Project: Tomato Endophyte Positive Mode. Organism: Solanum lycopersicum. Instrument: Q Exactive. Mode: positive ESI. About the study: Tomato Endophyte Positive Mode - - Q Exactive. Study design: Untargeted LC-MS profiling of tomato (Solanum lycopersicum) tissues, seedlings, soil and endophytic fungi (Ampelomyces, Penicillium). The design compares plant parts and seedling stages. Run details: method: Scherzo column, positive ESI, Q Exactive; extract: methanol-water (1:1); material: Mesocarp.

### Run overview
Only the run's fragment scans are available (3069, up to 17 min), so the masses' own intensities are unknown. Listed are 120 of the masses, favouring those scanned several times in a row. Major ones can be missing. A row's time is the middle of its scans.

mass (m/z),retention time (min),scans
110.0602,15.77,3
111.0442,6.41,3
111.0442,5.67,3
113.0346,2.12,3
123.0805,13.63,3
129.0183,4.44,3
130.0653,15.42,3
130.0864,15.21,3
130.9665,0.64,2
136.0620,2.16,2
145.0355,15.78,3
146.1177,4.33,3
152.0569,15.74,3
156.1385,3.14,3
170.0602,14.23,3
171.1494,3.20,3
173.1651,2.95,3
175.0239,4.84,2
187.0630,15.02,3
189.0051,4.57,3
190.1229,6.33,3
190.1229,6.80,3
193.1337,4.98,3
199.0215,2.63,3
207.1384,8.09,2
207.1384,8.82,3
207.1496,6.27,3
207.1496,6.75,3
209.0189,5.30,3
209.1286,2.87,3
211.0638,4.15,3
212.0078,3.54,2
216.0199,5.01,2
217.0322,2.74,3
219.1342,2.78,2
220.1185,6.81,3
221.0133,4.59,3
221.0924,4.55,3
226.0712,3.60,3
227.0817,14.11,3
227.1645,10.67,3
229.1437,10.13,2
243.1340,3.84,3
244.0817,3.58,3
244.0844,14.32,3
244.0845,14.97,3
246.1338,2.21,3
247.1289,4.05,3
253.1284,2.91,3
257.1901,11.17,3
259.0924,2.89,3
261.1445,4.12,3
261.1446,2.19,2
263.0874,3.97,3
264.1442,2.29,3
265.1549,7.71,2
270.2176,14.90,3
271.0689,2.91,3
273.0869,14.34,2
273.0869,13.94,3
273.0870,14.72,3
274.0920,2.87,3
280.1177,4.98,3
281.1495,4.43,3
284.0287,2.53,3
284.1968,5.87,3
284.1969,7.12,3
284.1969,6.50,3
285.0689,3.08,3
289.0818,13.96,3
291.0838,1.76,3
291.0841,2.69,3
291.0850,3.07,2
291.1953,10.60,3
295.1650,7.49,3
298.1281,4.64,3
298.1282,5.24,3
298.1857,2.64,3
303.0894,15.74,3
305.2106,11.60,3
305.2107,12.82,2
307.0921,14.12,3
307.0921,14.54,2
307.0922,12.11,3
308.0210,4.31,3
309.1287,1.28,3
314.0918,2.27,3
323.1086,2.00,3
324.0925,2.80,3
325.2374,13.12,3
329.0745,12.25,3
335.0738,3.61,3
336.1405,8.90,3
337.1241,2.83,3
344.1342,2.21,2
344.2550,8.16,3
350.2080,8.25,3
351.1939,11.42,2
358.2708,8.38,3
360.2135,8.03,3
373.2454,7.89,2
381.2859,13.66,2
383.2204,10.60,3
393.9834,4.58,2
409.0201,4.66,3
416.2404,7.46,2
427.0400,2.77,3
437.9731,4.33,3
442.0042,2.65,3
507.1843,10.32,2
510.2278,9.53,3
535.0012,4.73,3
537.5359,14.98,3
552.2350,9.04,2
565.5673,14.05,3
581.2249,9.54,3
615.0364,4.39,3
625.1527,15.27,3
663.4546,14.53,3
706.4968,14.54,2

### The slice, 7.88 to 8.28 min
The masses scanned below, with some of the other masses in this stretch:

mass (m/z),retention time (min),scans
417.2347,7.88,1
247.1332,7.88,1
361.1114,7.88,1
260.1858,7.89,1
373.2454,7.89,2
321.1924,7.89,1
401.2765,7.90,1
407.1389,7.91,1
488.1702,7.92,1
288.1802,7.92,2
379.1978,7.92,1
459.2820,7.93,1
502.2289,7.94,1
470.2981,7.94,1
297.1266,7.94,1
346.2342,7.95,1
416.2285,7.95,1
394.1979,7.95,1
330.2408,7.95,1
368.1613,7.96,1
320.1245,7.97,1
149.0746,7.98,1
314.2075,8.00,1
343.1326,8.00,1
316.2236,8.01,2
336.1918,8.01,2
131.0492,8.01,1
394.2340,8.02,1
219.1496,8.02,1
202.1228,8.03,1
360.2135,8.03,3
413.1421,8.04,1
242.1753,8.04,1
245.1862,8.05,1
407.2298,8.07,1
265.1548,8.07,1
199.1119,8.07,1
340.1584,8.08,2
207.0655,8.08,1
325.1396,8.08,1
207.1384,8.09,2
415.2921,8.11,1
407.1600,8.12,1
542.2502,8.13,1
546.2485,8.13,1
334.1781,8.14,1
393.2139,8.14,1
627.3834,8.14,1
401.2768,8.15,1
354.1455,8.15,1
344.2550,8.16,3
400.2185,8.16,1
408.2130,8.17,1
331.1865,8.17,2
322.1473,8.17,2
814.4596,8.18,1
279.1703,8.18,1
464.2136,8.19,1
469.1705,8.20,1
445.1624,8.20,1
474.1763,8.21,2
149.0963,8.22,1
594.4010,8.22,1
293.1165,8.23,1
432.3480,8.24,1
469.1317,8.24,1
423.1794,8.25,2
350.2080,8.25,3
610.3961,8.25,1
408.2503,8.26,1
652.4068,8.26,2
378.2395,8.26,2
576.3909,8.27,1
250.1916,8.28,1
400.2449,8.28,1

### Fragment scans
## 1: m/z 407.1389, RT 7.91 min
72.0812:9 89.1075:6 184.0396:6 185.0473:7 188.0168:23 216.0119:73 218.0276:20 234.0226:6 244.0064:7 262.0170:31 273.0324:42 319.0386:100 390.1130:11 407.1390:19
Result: Ion C18H23N4O5S+, likely [M+H]+ of C18H22N4O5S; structure open. Confidence 0.86. Class: Carboxylic acids and derivatives.
Peak assignments:
m/z 72.0812 C4H10N+
m/z 89.1075 C4H13N2+
m/z 188.0168 C10H6NOS+
m/z 216.0119 C11H6NO2S+
m/z 218.0276 C11H8NO2S+
m/z 234.0226 C11H8NO3S+
m/z 262.0170 C12H8NO4S+
m/z 273.0324 C13H9N2O3S+
m/z 319.0386 C14H11N2O5S+
m/z 390.1130 C18H20N3O5S+
m/z 407.1390 precursor

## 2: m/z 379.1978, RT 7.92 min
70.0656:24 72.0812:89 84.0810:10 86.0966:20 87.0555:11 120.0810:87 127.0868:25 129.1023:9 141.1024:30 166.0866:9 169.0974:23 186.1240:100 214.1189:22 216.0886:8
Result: Tentatively Asn-Val-Phe, CC(C)C(NC(=O)C(N)CC(N)=O)C(=O)NC(Cc1ccccc1)C(=O)O or a related isomer (C18H26N4O5, [M+H]+). Confidence 0.67.
Peak assignments:
m/z 70.0656 C4H8N+
m/z 72.0812 C4H10N+
m/z 84.0810 C5H10N+
m/z 86.0966 C5H12N+
m/z 87.0555 C3H7N2O+
m/z 120.0810 C8H10N+
m/z 127.0868 C6H11N2O+
m/z 129.1023 C6H13N2O+
m/z 141.1024 C7H13N2O+
m/z 166.0866 C9H12NO2+
m/z 169.0974 C8H13N2O2+
m/z 186.1240 C8H16N3O2+
m/z 214.1189 C9H16N3O3+

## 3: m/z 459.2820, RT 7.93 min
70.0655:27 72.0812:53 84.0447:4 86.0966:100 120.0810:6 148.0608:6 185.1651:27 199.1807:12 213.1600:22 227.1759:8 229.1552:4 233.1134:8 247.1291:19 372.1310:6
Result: Ion C21H39N4O7+, likely [M+H]+ of C21H38N4O7; structure open. Confidence 0.97. Class: Polypeptides.
Peak assignments:
m/z 70.0655 C4H8N+
m/z 72.0812 C4H10N+
m/z 84.0447 C4H6NO+
m/z 86.0966 C5H12N+
m/z 120.0810 C8H10N+
m/z 148.0608 C5H10NO4+
m/z 185.1651 C10H21N2O+
m/z 199.1807 C11H23N2O+
m/z 213.1600 C11H21N2O2+
m/z 227.1759 C12H23N2O2+
m/z 229.1552 C11H21N2O3+
m/z 233.1134 C9H17N2O5+
m/z 247.1291 C10H19N2O5+

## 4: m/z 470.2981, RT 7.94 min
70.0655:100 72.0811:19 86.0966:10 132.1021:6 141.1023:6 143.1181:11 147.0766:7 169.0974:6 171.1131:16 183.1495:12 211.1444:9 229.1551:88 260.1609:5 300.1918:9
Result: Ion C22H40N5O6+, likely [M+H]+ of C22H39N5O6; structure open. Confidence 0.95.
Peak assignments:
m/z 70.0655 C4H8N+
m/z 72.0811 C4H10N+
m/z 86.0966 C5H12N+
m/z 132.1021 C6H14NO2+
m/z 141.1023 C7H13N2O+
m/z 143.1181 C7H15N2O+
m/z 147.0766 C5H11N2O3+
m/z 169.0974 C8H13N2O2+
m/z 171.1131 C8H15N2O2+
m/z 183.1495 C10H19N2O+
m/z 211.1444 C11H19N2O2+
m/z 229.1551 C11H21N2O3+
m/z 260.1609 C11H22N3O4+
m/z 300.1918 C14H26N3O4+

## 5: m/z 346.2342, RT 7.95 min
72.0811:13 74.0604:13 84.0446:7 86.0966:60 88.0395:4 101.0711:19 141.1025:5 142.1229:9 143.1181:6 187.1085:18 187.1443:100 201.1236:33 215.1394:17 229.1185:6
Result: Tentatively Thr-Ile-Leu, CCC(C)C(NC(=O)C(N)C(C)O)C(=O)NC(CC(C)C)C(=O)O or a related isomer (C16H31N3O5, [M+H]+). Confidence 0.51. Class: Polypeptides.
Peak assignments:
m/z 72.0811 C4H10N+
m/z 74.0604 C3H8NO+
m/z 84.0446 C4H6NO+
m/z 86.0966 C5H12N+
m/z 101.0711 C4H9N2O+
m/z 141.1025 C7H13N2O+
m/z 142.1229 C8H16NO+
m/z 143.1181 C7H15N2O+
m/z 187.1085 C8H15N2O3+
m/z 187.1443 C9H19N2O2+
m/z 201.1236 C9H17N2O3+
m/z 215.1394 C10H19N2O3+
m/z 229.1185 C10H17N2O4+
Structure candidates for C16H31N3O5 [M+H]+, most likely first:
0.08 Thr-Ile-Leu, CCC(C)C(NC(=O)C(N)C(C)O)C(=O)NC(CC(C)C)C(=O)O
0.05 Thr-Ile-Ile, CCC(C)C(NC(=O)C(NC(=O)C(N)C(C)O)C(C)CC)C(=O)O
0.05 Thr-Leu-Leu, CC(C)CC(NC(=O)C(CC(C)C)NC(=O)C(N)C(C)O)C(=O)O
0.04 Thr-Leu-Ile, CCC(C)C(NC(=O)C(CC(C)C)NC(=O)C(N)C(C)O)C(=O)O
0.78 other

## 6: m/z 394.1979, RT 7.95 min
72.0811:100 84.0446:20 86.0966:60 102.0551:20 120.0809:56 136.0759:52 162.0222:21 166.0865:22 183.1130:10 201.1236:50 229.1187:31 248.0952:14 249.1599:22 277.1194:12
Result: Tentatively Val-Glu-Phe, CC(C)C(N)C(=O)NC(CCC(=O)O)C(=O)NC(Cc1ccccc1)C(=O)O or a related isomer (C19H27N3O6, [M+H]+). Confidence 0.67. Class: Carboxylic acids and derivatives.
Peak assignments:
m/z 72.0811 C4H10N+
m/z 84.0446 C4H6NO+
m/z 86.0966 C5H12N+
m/z 102.0551 C4H8NO2+
m/z 120.0809 C8H10N+
m/z 136.0759 C8H10NO+
m/z 166.0865 C9H12NO2+
m/z 183.1130 C9H15N2O2+
m/z 201.1236 C9H17N2O3+
m/z 229.1187 C10H17N2O4+
m/z 248.0952 C16H12N2O+•
m/z 249.1599 C14H21N2O2+
m/z 277.1194 C14H17N2O4+

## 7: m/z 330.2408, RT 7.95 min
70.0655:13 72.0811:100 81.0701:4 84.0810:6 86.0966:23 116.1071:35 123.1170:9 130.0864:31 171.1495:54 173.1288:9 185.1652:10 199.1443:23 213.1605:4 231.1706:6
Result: Best ion formula, uncertain: C16H32N3O4+. A better scan would help confirm this. Confidence 0.61.
Peak assignments:
m/z 70.0655 C4H8N+
m/z 72.0811 C4H10N+
m/z 81.0701 C6H9+
m/z 84.0810 C5H10N+
m/z 86.0966 C5H12N+
m/z 116.1071 C6H14NO+
m/z 123.1170 C9H15+
m/z 130.0864 C6H12NO2+
m/z 171.1495 C9H19N2O+
m/z 173.1288 C8H17N2O2+
m/z 185.1652 C10H21N2O+
m/z 199.1443 C10H19N2O2+
m/z 231.1706 C11H23N2O3+
Structure candidates for C16H31N3O4 [M+H]+, most likely first:
0.16 Val-Val-Leu, CC(C)CC(NC(=O)C(NC(=O)C(N)C(C)C)C(C)C)C(=O)O
0.10 Val-Val-Ile, CCC(C)C(NC(=O)C(NC(=O)C(N)C(C)C)C(C)C)C(=O)O
0.74 other

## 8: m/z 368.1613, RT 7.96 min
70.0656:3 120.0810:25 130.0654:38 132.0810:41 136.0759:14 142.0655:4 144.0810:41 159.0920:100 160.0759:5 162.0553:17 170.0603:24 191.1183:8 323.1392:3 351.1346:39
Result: [M+H]+ of C20H21N3O4; probably Tryptophyltyrosine, NC(Cc1c[nH]c2ccccc12)C(=O)NC(Cc1ccc(O)cc1)C(=O)O or a near isomer. Confidence 0.71.
Peak assignments:
m/z 120.0810 C8H10N+
m/z 130.0654 C9H8N+
m/z 132.0810 C9H10N+
m/z 136.0759 C8H10NO+
m/z 144.0810 C10H10N+
m/z 159.0920 C10H11N2+
m/z 160.0759 C10H10NO+
m/z 162.0553 C9H8NO2+
m/z 170.0603 C11H8NO+
m/z 191.1183 C11H15N2O+
m/z 351.1346 C20H19N2O4+

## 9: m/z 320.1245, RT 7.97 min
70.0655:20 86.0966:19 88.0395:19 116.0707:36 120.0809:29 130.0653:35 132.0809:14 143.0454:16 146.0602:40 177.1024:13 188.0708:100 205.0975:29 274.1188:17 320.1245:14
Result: [M+H]+ of C15H17N3O5; probably aspartyltryptophan, NC(CC(=O)O)C(=O)NC(Cc1c[nH]c2ccccc12)C(=O)O or a near isomer. Confidence 0.71.
Peak assignments:
m/z 70.0655 C4H8N+
m/z 86.0966 C5H12N+
m/z 88.0395 C3H6NO2+
m/z 116.0707 C5H10NO2+
m/z 120.0809 C8H10N+
m/z 130.0653 C9H8N+
m/z 132.0809 C9H10N+
m/z 143.0454 C5H7N2O3+
m/z 146.0602 C9H8NO+
m/z 177.1024 C10H13N2O+
m/z 188.0708 C11H10NO2+
m/z 205.0975 C11H13N2O2+
m/z 274.1188 C14H16N3O3+
m/z 320.1245 precursor

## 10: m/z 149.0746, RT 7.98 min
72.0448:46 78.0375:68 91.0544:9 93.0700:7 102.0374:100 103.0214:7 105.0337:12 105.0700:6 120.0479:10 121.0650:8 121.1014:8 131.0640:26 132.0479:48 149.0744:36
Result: [M+H]+ of C5H12N2OS, probably 3-amino-N-(2-sulfanylethyl)propanamide, NCCC(=O)NCCS. Confidence 0.73.
Peak assignments:
m/z 72.0448 C3H6NO+
m/z 78.0375 C2H8NS+
m/z 102.0374 C4H8NS+
m/z 103.0214 C4H7OS+
m/z 120.0479 C4H10NOS+
m/z 131.0640 C5H11N2S+
m/z 132.0479 C5H10NOS+
m/z 149.0744 precursor
Structure candidates for C5H12N2OS [M+H]+, most likely first:
0.73 3-amino-N-(2-sulfanylethyl)propanamide, NCCC(=O)NCCS
0.05 S-(2-aminoethyl) 3-aminopropanethioate, NCCSC(=O)CCN
0.22 other

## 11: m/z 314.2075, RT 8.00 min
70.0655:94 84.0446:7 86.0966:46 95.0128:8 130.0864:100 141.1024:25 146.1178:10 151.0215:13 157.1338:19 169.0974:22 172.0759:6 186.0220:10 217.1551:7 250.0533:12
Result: Ion C15H28N3O4+, likely [M+H]+ of C15H27N3O4; structure open. Confidence 0.79.
Peak assignments:
m/z 70.0655 C4H8N+
m/z 84.0446 C4H6NO+
m/z 86.0966 C5H12N+
m/z 95.0128 C5H3O2+
m/z 130.0864 C6H12NO2+
m/z 141.1024 C7H13N2O+
m/z 146.1178 C7H16NO2+
m/z 157.1338 C8H17N2O+
m/z 169.0974 C8H13N2O2+
m/z 172.0759 C11H10NO+
m/z 217.1551 C10H21N2O3+
Structure candidates for C15H27N3O4 [M+H]+, most likely first:
0.07 COC(=O)NC(C(=O)N1CCCC1C(=O)NC(C)C)C(C)C
0.05 COC(=O)C1CCCN1C(=O)C(C)NC(=O)C(N)CC(C)C (in silico)
0.88 other

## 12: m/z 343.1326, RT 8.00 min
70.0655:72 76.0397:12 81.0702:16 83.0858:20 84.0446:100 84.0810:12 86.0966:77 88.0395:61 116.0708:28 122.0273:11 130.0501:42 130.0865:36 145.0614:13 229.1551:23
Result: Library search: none. Ranked ion formulas (unconfirmed): C15H23N2O5S+ 0.45. Small ions: 145.0614 C5H9N2O3+, 130.0865 C6H12NO2+, 130.0501 C5H8NO3+, 116.0708 C5H10NO2+, 88.0395 C3H6NO2+, 86.0966 C5H12N+, 84.0810 C5H10N+, 84.0446 C4H6NO+, 83.0858 C6H11+, 81.0702 C6H9+, 76.0397 C2H6NO2+, 70.0655 C4H8N+. Commonly read as 86.0966 (leucine or isoleucine immonium), 84.0446 (glutamate or glutamine fragment), 70.0655 (proline immonium), though other structures fit.

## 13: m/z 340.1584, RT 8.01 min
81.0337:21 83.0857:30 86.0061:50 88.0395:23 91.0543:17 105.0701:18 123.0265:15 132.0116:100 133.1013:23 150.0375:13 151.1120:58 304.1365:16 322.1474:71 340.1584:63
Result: Best ion formula, uncertain: C17H26NO4S+. Confidence 0.59.
Peak assignments:
m/z 81.0337 C5H5O+
m/z 83.0857 C6H11+
m/z 86.0061 C3H4NS+
m/z 88.0395 C3H6NO2+
m/z 91.0543 C7H7+
m/z 105.0701 C8H9+
m/z 123.0265 C7H7S+
m/z 132.0116 C4H6NO2S+
m/z 133.1013 C10H13+
m/z 150.0375 C8H8NS+
m/z 151.1120 C10H15O+
m/z 304.1365 C17H22NO2S+
m/z 322.1474 C17H24NO3S+
m/z 340.1584 precursor

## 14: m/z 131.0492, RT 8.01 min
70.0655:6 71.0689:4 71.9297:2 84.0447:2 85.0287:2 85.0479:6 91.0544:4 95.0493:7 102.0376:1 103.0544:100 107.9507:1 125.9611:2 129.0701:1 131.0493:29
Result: Composition C9H7O+; not identified further. A better scan would help confirm this. Confidence 0.98.
Peak assignments:
m/z 103.0544 C8H7+
m/z 131.0493 precursor

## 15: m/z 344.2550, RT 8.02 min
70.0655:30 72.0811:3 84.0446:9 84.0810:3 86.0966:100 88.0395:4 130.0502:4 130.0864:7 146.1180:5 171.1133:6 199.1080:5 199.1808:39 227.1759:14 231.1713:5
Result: Ion C17H34N3O4+, likely [M+H]+ of C17H33N3O4; structure open. Confidence 0.95.
Peak assignments:
m/z 70.0655 C4H8N+
m/z 84.0446 C4H6NO+
m/z 86.0966 C5H12N+
m/z 88.0395 C3H6NO2+
m/z 130.0864 C6H12NO2+
m/z 146.1180 C7H16NO2+
m/z 171.1133 C8H15N2O2+
m/z 199.1080 C9H15N2O3+
m/z 199.1808 C11H23N2O+
m/z 227.1759 C12H23N2O2+
m/z 231.1713 C11H23N2O3+
Structure candidates for C17H33N3O4 [M+H]+, most likely first:
0.18 Ile-Ile-Val, CCC(C)C(N)C(=O)NC(C(=O)NC(C(=O)O)C(C)C)C(C)CC
0.07 Leu-Ile-Val, CCC(C)C(NC(=O)C(N)CC(C)C)C(=O)NC(C(=O)O)C(C)C
0.07 Ile-Leu-Val, CCC(C)C(N)C(=O)NC(CC(C)C)C(=O)NC(C(=O)O)C(C)C
0.05 Leu-Leu-Val, CC(C)CC(N)C(=O)NC(CC(C)C)C(=O)NC(C(=O)O)C(C)C
0.63 other

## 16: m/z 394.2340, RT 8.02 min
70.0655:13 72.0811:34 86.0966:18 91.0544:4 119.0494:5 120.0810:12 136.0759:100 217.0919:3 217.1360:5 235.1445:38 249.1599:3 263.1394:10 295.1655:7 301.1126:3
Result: Ion C20H32N3O5+, likely [M+H]+ of C20H31N3O5; structure open. Confidence 0.97.
Peak assignments:
m/z 70.0655 C4H8N+
m/z 72.0811 C4H10N+
m/z 86.0966 C5H12N+
m/z 119.0494 C8H7O+
m/z 120.0810 C8H10N+
m/z 136.0759 C8H10NO+
m/z 235.1445 C13H19N2O2+
m/z 263.1394 C14H19N2O3+
m/z 295.1655 C15H23N2O4+
Structure candidates for C20H31N3O5 [M+H]+, most likely first:
0.07 Tyr-Val-Leu, CC(C)CC(NC(=O)C(NC(=O)C(N)Cc1ccc(O)cc1)C(C)C)C(=O)O
0.03 Val-Tyr-Ile, CCC(C)C(NC(=O)C(Cc1ccc(O)cc1)NC(=O)C(N)C(C)C)C(=O)O
0.90 other

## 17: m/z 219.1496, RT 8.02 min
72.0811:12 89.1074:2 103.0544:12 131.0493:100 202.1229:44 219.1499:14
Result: Tentatively Cinnamoyl putrescin, NCCCCNC(=O)C=Cc1ccccc1 (C13H18N2O, [M+H]+). Confidence 0.67. Class: Cinnamic acids and derivatives.
Peak assignments:
m/z 72.0811 C4H10N+
m/z 103.0544 C8H7+
m/z 131.0493 C9H7O+
m/z 202.1229 C13H16NO+
m/z 219.1499 precursor
Structure candidates for C13H18N2O [M+H]+, most likely first:
0.67 Cinnamoyl putrescin, NCCCCNC(=O)C=Cc1ccccc1
0.33 other

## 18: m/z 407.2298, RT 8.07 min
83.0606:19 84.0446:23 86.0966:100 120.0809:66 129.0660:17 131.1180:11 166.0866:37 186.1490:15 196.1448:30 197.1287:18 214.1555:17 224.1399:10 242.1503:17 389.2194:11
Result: Tentatively Gln-Leu-Phe, CC(C)CC(NC(=O)C(N)CCC(N)=O)C(=O)NC(Cc1ccccc1)C(=O)O or a related isomer (C20H30N4O5, [M+H]+). Confidence 0.52.
Peak assignments:
m/z 83.0606 C4H7N2+
m/z 84.0446 C4H6NO+
m/z 86.0966 C5H12N+
m/z 120.0809 C8H10N+
m/z 129.0660 C5H9N2O2+
m/z 131.1180 C6H15N2O+
m/z 166.0866 C9H12NO2+
m/z 186.1490 C10H20NO2+
m/z 196.1448 C10H18N3O+
m/z 197.1287 C10H17N2O2+
m/z 214.1555 C10H20N3O2+
m/z 224.1399 C11H18N3O2+
m/z 242.1503 C11H20N3O3+
m/z 389.2194 C20H29N4O4+
Structure candidates for C20H30N4O5 [M+H]+, most likely first:
0.43 Gln-Leu-Phe, CC(C)CC(NC(=O)C(N)CCC(N)=O)C(=O)NC(Cc1ccccc1)C(=O)O
0.12 Gln-Ile-Phe, CCC(C)C(NC(=O)C(N)CCC(N)=O)C(=O)NC(Cc1ccccc1)C(=O)O
0.45 other

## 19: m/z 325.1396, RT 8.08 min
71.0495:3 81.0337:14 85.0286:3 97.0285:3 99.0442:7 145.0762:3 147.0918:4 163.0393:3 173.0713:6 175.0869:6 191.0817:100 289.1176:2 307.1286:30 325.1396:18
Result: [M+H]+ of C15H20N2O6, probably Quinoxalinedione + 2Methyl +, Cc1cc2[nH]c(=O)c(=O)n(CC(O)C(O)C(O)CO)c2cc1C. Confidence 0.84. Class: Diazanaphthalenes.
Peak assignments:
m/z 81.0337 C5H5O+
m/z 99.0442 C5H7O2+
m/z 147.0918 C9H11N2+
m/z 173.0713 C10H9N2O+
m/z 175.0869 C10H11N2O+
m/z 191.0817 C10H11N2O2+ from *n1c(=O)c(=O)[nH]c2cc(C)c(C)cc21
m/z 307.1286 C15H19N2O5+
m/z 325.1396 precursor
Structure candidates for C15H20N2O6 [M+H]+, most likely first:
0.84 Quinoxalinedione + 2Methyl +, Cc1cc2[nH]c(=O)c(=O)n(CC(O)C(O)C(O)CO)c2cc1C
0.16 other

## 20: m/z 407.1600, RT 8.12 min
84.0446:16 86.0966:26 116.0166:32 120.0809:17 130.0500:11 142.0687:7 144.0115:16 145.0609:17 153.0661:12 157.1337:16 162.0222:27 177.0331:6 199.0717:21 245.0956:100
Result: Best ion formula, uncertain: C15H27N4O7S+. Confidence 0.53.
Peak assignments:
m/z 84.0446 C4H6NO+
m/z 86.0966 C5H12N+
m/z 116.0166 C4H6NOS+
m/z 120.0809 C8H10N+
m/z 130.0500 C5H8NO3+
m/z 142.0687 C7H12NS+
m/z 144.0115 C5H6NO2S+
m/z 145.0609 C5H9N2O3+
m/z 153.0661 C7H9N2O2+
m/z 157.1337 C8H17N2O+
m/z 162.0222 C5H8NO3S+
m/z 199.0717 C8H11N2O4+
m/z 245.0956 C10H17N2O3S+

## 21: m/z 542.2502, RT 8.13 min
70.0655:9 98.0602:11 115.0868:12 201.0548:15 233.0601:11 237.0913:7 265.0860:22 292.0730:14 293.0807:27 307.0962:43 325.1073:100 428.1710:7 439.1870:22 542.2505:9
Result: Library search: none. Ranked ion formulas (unconfirmed): C28H36N3O8+ 0.21. Small ions: 115.0868 C5H11N2O+, 98.0602 C5H8NO+, 70.0655 C4H8N+.

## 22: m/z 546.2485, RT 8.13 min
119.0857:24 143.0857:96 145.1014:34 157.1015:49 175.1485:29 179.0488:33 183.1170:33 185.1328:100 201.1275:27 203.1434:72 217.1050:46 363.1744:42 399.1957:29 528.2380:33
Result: Ion C24H40N3O9S+, likely [M+H]+ of C24H39N3O9S; structure open. Confidence 0.74.
Peak assignments:
m/z 119.0857 C9H11+
m/z 143.0857 C11H11+
m/z 145.1014 C11H13+
m/z 157.1015 C12H13+
m/z 175.1485 C13H19+
m/z 183.1170 C14H15+
m/z 185.1328 C14H17+
m/z 201.1275 C14H17O+
m/z 203.1434 C14H19O+
m/z 217.1050 C14H17S+
m/z 363.1744 C19H27N2O3S+
m/z 399.1957 C19H31N2O5S+
m/z 528.2380 C24H38N3O8S+

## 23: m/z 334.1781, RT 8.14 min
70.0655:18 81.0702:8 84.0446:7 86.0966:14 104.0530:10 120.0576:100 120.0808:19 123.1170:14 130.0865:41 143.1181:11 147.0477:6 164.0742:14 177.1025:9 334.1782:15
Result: Ion C16H29ClNO4+, likely [M+H]+ of C16H28ClNO4; structure open. Confidence 0.77.
Peak assignments:
m/z 70.0655 C4H8N+
m/z 81.0702 C6H9+
m/z 84.0446 C4H6NO+
m/z 86.0966 C5H12N+
m/z 120.0576 C5H11ClN+
m/z 120.0808 C8H10N+
m/z 123.1170 C9H15+
m/z 130.0865 C6H12NO2+
m/z 334.1782 precursor
Structure candidates for C16H28ClNO4 [M+H]+, most likely first:
0.13 CC1(C)CC(OC(=O)CCCC(=O)O)CC(C)(C)N1CCCl (in silico)
0.87 other

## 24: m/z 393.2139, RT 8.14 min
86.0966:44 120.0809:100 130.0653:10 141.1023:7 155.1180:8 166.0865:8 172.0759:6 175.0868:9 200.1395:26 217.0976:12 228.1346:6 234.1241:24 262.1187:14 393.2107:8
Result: Tentatively Asn-Phe-Leu, CC(C)CC(NC(=O)C(Cc1ccccc1)NC(=O)C(N)CC(N)=O)C(=O)O or a related isomer (C19H28N4O5, [M+H]+). Confidence 0.52. Class: Polypeptides.
Peak assignments:
m/z 86.0966 C5H12N+
m/z 120.0809 C8H10N+
m/z 130.0653 C9H8N+
m/z 141.1023 C7H13N2O+
m/z 155.1180 C8H15N2O+
m/z 166.0865 C9H12NO2+
m/z 172.0759 C11H10NO+
m/z 175.0868 C10H11N2O+
m/z 200.1395 C9H18N3O2+
m/z 217.0976 C12H13N2O2+
m/z 228.1346 C10H18N3O3+
m/z 234.1241 C12H16N3O2+
m/z 262.1187 C13H16N3O3+
m/z 393.2107 precursor
Structure candidates for C19H28N4O5 [M+H]+, most likely first:
0.32 Asn-Phe-Leu, CC(C)CC(NC(=O)C(Cc1ccccc1)NC(=O)C(N)CC(N)=O)C(=O)O
0.09 Asn-Phe-Ile, CCC(C)C(NC(=O)C(Cc1ccccc1)NC(=O)C(N)CC(N)=O)C(=O)O
0.59 other

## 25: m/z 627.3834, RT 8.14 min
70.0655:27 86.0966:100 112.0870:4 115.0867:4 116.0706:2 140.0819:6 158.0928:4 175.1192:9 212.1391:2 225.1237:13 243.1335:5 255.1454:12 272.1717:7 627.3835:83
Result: Best ion formula, uncertain: C28H51N8O8+. Confidence 0.81.
Peak assignments:
m/z 70.0655 C4H8N+
m/z 86.0966 C5H12N+
m/z 115.0867 C5H11N2O+
m/z 140.0819 C6H10N3O+
m/z 158.0928 C6H12N3O2+
m/z 175.1192 C6H15N4O2+
m/z 225.1237 C11H17N2O3+
m/z 243.1335 C11H19N2O4+
m/z 272.1717 C11H22N5O3+
m/z 627.3835 precursor

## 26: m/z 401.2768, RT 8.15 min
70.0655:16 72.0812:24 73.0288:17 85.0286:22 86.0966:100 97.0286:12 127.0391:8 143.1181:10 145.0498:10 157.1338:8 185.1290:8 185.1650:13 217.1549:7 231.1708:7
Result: Ion C19H37N4O5+, likely [M+H]+ of C19H36N4O5; structure open. A better scan would help confirm this. Confidence 0.90.
Peak assignments:
m/z 70.0655 C4H8N+
m/z 72.0812 C4H10N+
m/z 73.0288 C3H5O2+
m/z 85.0286 C4H5O2+
m/z 86.0966 C5H12N+
m/z 97.0286 C5H5O2+
m/z 127.0391 C6H7O3+
m/z 143.1181 C7H15N2O+
m/z 145.0498 C6H9O4+
m/z 157.1338 C8H17N2O+
m/z 185.1290 C9H17N2O2+
m/z 185.1650 C10H21N2O+
m/z 217.1549 C10H21N2O3+
m/z 231.1708 C11H23N2O3+

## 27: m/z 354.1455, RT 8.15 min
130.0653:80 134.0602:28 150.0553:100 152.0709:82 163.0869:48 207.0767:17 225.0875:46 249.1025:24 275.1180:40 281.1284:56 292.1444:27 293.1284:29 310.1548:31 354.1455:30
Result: Ion C19H20N3O4+, likely [M+H]+ of C19H19N3O4; structure open. Confidence 0.87.
Peak assignments:
m/z 130.0653 C9H8N+
m/z 134.0602 C8H8NO+
m/z 150.0553 C8H8NO2+
m/z 152.0709 C8H10NO2+
m/z 163.0869 C9H11N2O+
m/z 207.0767 C10H11N2O3+
m/z 225.0875 C10H13N2O4+
m/z 249.1025 C16H13N2O+
m/z 275.1180 C18H15N2O+
m/z 281.1284 C17H17N2O2+
m/z 292.1444 C18H18N3O+
m/z 293.1284 C18H17N2O2+
m/z 310.1548 C18H20N3O2+
m/z 354.1455 precursor
Structure candidates for C19H19N3O4 [M+H]+, most likely first:
0.46 Cc1ncc(CO)c(C2NC(C(=O)O)Cc3c2[nH]c2ccccc32)c1O
0.09 Cc1ncc(CO)c(C=NC(Cc2c[nH]c3ccccc23)C(=O)O)c1O
0.03 O=C(O)C1=CC(=CC=NC(Cc2c[nH]c3ccccc23)C(=O)O)CCN1
0.42 other

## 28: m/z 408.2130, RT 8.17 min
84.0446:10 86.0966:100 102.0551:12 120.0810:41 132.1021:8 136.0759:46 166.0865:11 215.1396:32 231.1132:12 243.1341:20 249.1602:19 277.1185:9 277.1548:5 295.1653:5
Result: Ion C20H30N3O6+, likely [M+H]+ of C20H29N3O6; structure open. Confidence 0.99.
Peak assignments:
m/z 84.0446 C4H6NO+
m/z 86.0966 C5H12N+
m/z 102.0551 C4H8NO2+
m/z 120.0810 C8H10N+
m/z 132.1021 C6H14NO2+
m/z 136.0759 C8H10NO+
m/z 166.0865 C9H12NO2+
m/z 215.1396 C10H19N2O3+
m/z 231.1132 C13H15N2O2+
m/z 243.1341 C11H19N2O4+
m/z 249.1602 C14H21N2O2+
m/z 277.1185 C14H17N2O4+
m/z 277.1548 C15H21N2O3+
m/z 295.1653 C15H23N2O4+
Structure candidates for C20H29N3O6 [M+H]+, most likely first:
0.08 Glu-Leu-Phe, CC(C)CC(NC(=O)C(N)CCC(=O)O)C(=O)NC(Cc1ccccc1)C(=O)O
0.03 Glu-Ile-Phe, CCC(C)C(NC(=O)C(N)CCC(=O)O)C(=O)NC(Cc1ccccc1)C(=O)O
0.89 other

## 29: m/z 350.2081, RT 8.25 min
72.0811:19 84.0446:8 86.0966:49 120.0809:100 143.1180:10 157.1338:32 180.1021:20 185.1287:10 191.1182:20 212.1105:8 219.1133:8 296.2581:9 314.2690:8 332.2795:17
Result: Tentatively Ala-Leu-Phe, CC(C)CC(NC(=O)C(C)N)C(=O)NC(Cc1ccccc1)C(=O)O or a related isomer (C18H27N3O4, [M+H]+). Confidence 0.51.
Peak assignments:
m/z 72.0811 C4H10N+
m/z 84.0446 C4H6NO+
m/z 86.0966 C5H12N+
m/z 120.0809 C8H10N+
m/z 143.1180 C7H15N2O+
m/z 157.1338 C8H17N2O+
m/z 180.1021 C10H14NO2+
m/z 185.1287 C9H17N2O2+
m/z 191.1182 C11H15N2O+
m/z 219.1133 C12H15N2O2+
Structure candidates for C18H27N3O4 [M+H]+, most likely first:
0.07 Ala-Leu-Phe, CC(C)CC(NC(=O)C(C)N)C(=O)NC(Cc1ccccc1)C(=O)O
0.06 Leu-Ala-Phe, CC(C)CC(N)C(=O)NC(C)C(=O)NC(Cc1ccccc1)C(=O)O
0.05 Ala-Phe-Leu, CC(C)CC(NC(=O)C(Cc1ccccc1)NC(=O)C(C)N)C(=O)O
0.03 Ala-Ile-Phe, CCC(C)C(NC(=O)C(C)N)C(=O)NC(Cc1ccccc1)C(=O)O
0.79 other

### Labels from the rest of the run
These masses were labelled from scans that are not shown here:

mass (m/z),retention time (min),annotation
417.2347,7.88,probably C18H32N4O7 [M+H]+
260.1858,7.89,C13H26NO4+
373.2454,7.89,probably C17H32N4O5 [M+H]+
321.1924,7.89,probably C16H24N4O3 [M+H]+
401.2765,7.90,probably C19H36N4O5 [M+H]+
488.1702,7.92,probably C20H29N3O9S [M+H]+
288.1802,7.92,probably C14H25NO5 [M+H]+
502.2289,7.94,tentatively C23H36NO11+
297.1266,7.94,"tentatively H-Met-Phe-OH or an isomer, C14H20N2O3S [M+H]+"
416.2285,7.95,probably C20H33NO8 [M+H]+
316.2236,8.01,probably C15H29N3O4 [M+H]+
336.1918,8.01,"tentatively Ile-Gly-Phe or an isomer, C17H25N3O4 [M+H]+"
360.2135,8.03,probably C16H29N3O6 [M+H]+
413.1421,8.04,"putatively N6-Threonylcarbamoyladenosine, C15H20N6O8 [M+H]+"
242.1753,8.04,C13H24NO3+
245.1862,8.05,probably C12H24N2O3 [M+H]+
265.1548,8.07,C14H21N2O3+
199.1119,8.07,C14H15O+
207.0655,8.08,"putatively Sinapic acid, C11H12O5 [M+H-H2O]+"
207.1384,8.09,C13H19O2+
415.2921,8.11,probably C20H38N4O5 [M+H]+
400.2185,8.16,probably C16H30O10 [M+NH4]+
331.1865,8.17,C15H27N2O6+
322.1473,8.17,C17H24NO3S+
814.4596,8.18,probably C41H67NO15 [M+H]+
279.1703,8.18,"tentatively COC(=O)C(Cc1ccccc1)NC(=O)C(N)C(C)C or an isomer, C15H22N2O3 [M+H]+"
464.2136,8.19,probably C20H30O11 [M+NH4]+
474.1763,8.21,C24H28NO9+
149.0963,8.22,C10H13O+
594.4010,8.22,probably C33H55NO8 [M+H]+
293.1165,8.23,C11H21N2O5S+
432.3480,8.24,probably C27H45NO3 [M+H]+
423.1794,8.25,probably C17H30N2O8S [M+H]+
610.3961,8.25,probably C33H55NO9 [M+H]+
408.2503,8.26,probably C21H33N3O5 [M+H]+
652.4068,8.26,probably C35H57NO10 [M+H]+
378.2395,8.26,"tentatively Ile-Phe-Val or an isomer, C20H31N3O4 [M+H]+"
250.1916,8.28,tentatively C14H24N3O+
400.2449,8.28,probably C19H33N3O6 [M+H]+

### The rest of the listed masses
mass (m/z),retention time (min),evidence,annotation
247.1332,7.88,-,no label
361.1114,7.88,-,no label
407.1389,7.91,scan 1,probably C18H22N4O5S [M+H]+
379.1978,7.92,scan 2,"tentatively Asn-Val-Phe or an isomer, C18H26N4O5 [M+H]+"
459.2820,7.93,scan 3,probably C21H38N4O7 [M+H]+
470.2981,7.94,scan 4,probably C22H39N5O6 [M+H]+
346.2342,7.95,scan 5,"tentatively Thr-Ile-Leu or an isomer, C16H31N3O5 [M+H]+"
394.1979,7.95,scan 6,"tentatively Val-Glu-Phe or an isomer, C19H27N3O6 [M+H]+"
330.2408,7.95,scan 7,tentatively C16H32N3O4+
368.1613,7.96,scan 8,"likely Tryptophyltyrosine or an isomer, C20H21N3O4 [M+H]+"
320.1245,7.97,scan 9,"likely aspartyltryptophan or an isomer, C15H17N3O5 [M+H]+"
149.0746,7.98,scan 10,"likely 3-amino-N-(2-sulfanylethyl)propanamide, C5H12N2OS [M+H]+"
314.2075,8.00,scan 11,probably C15H27N3O4 [M+H]+
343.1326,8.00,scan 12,no label
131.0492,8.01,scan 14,probably C9H7O+
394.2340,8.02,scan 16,probably C20H31N3O5 [M+H]+
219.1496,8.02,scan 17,"tentatively Cinnamoyl putrescin, C13H18N2O [M+H]+"
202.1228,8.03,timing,probably [M+H-NH3]+ of the molecule that gives 219.1496 (tentatively Cinnamoyl putrescin)
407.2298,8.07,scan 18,"tentatively Gln-Leu-Phe or an isomer, C20H30N4O5 [M+H]+"
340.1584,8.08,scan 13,tentatively C17H26NO4S+
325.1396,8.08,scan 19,"likely Quinoxalinedione + 2Methyl +, C15H20N2O6 [M+H]+"
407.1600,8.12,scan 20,tentatively C15H27N4O7S+
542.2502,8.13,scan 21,no label
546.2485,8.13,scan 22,probably C24H39N3O9S [M+H]+
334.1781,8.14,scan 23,probably C16H28ClNO4 [M+H]+
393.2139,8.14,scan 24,"tentatively Asn-Phe-Leu or an isomer, C19H28N4O5 [M+H]+"
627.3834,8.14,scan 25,tentatively C28H51N8O8+
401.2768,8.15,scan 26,probably C19H36N4O5 [M+H]+
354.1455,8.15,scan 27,probably C19H19N3O4 [M+H]+
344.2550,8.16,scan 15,probably C17H33N3O4 [M+H]+
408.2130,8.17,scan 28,probably C20H29N3O6 [M+H]+
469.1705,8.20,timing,probably [M+Na]+ of the molecule that gives 464.2136 (C20H30O11)
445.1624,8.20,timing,probably [M+Na]+ of the molecule that gives 423.1794 (C17H30N2O8S)
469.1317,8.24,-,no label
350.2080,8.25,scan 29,"tentatively Ala-Leu-Phe or an isomer, C18H27N3O4 [M+H]+"
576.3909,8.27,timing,probably [M+H-H2O]+ of the molecule that gives 594.4010 (C33H55NO8)

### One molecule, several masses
- At 8.02 min, 2 masses probably come from one molecule, tentatively Cinnamoyl putrescin (C13H18N2O): 219.1496 [M+H]+ and 202.1228 [M+H-NH3]+.
- At 8.19 min, 2 masses probably come from one molecule, C20H30O11: 464.2136 [M+NH4]+ and 469.1705 [M+Na]+.
- At 8.22 min, 2 masses probably come from one molecule, C33H55NO8: 594.4010 [M+H]+ and 576.3909 [M+H-H2O]+.
- At 8.25 min, 2 masses probably come from one molecule, C17H30N2O8S: 423.1794 [M+H]+ and 445.1624 [M+Na]+.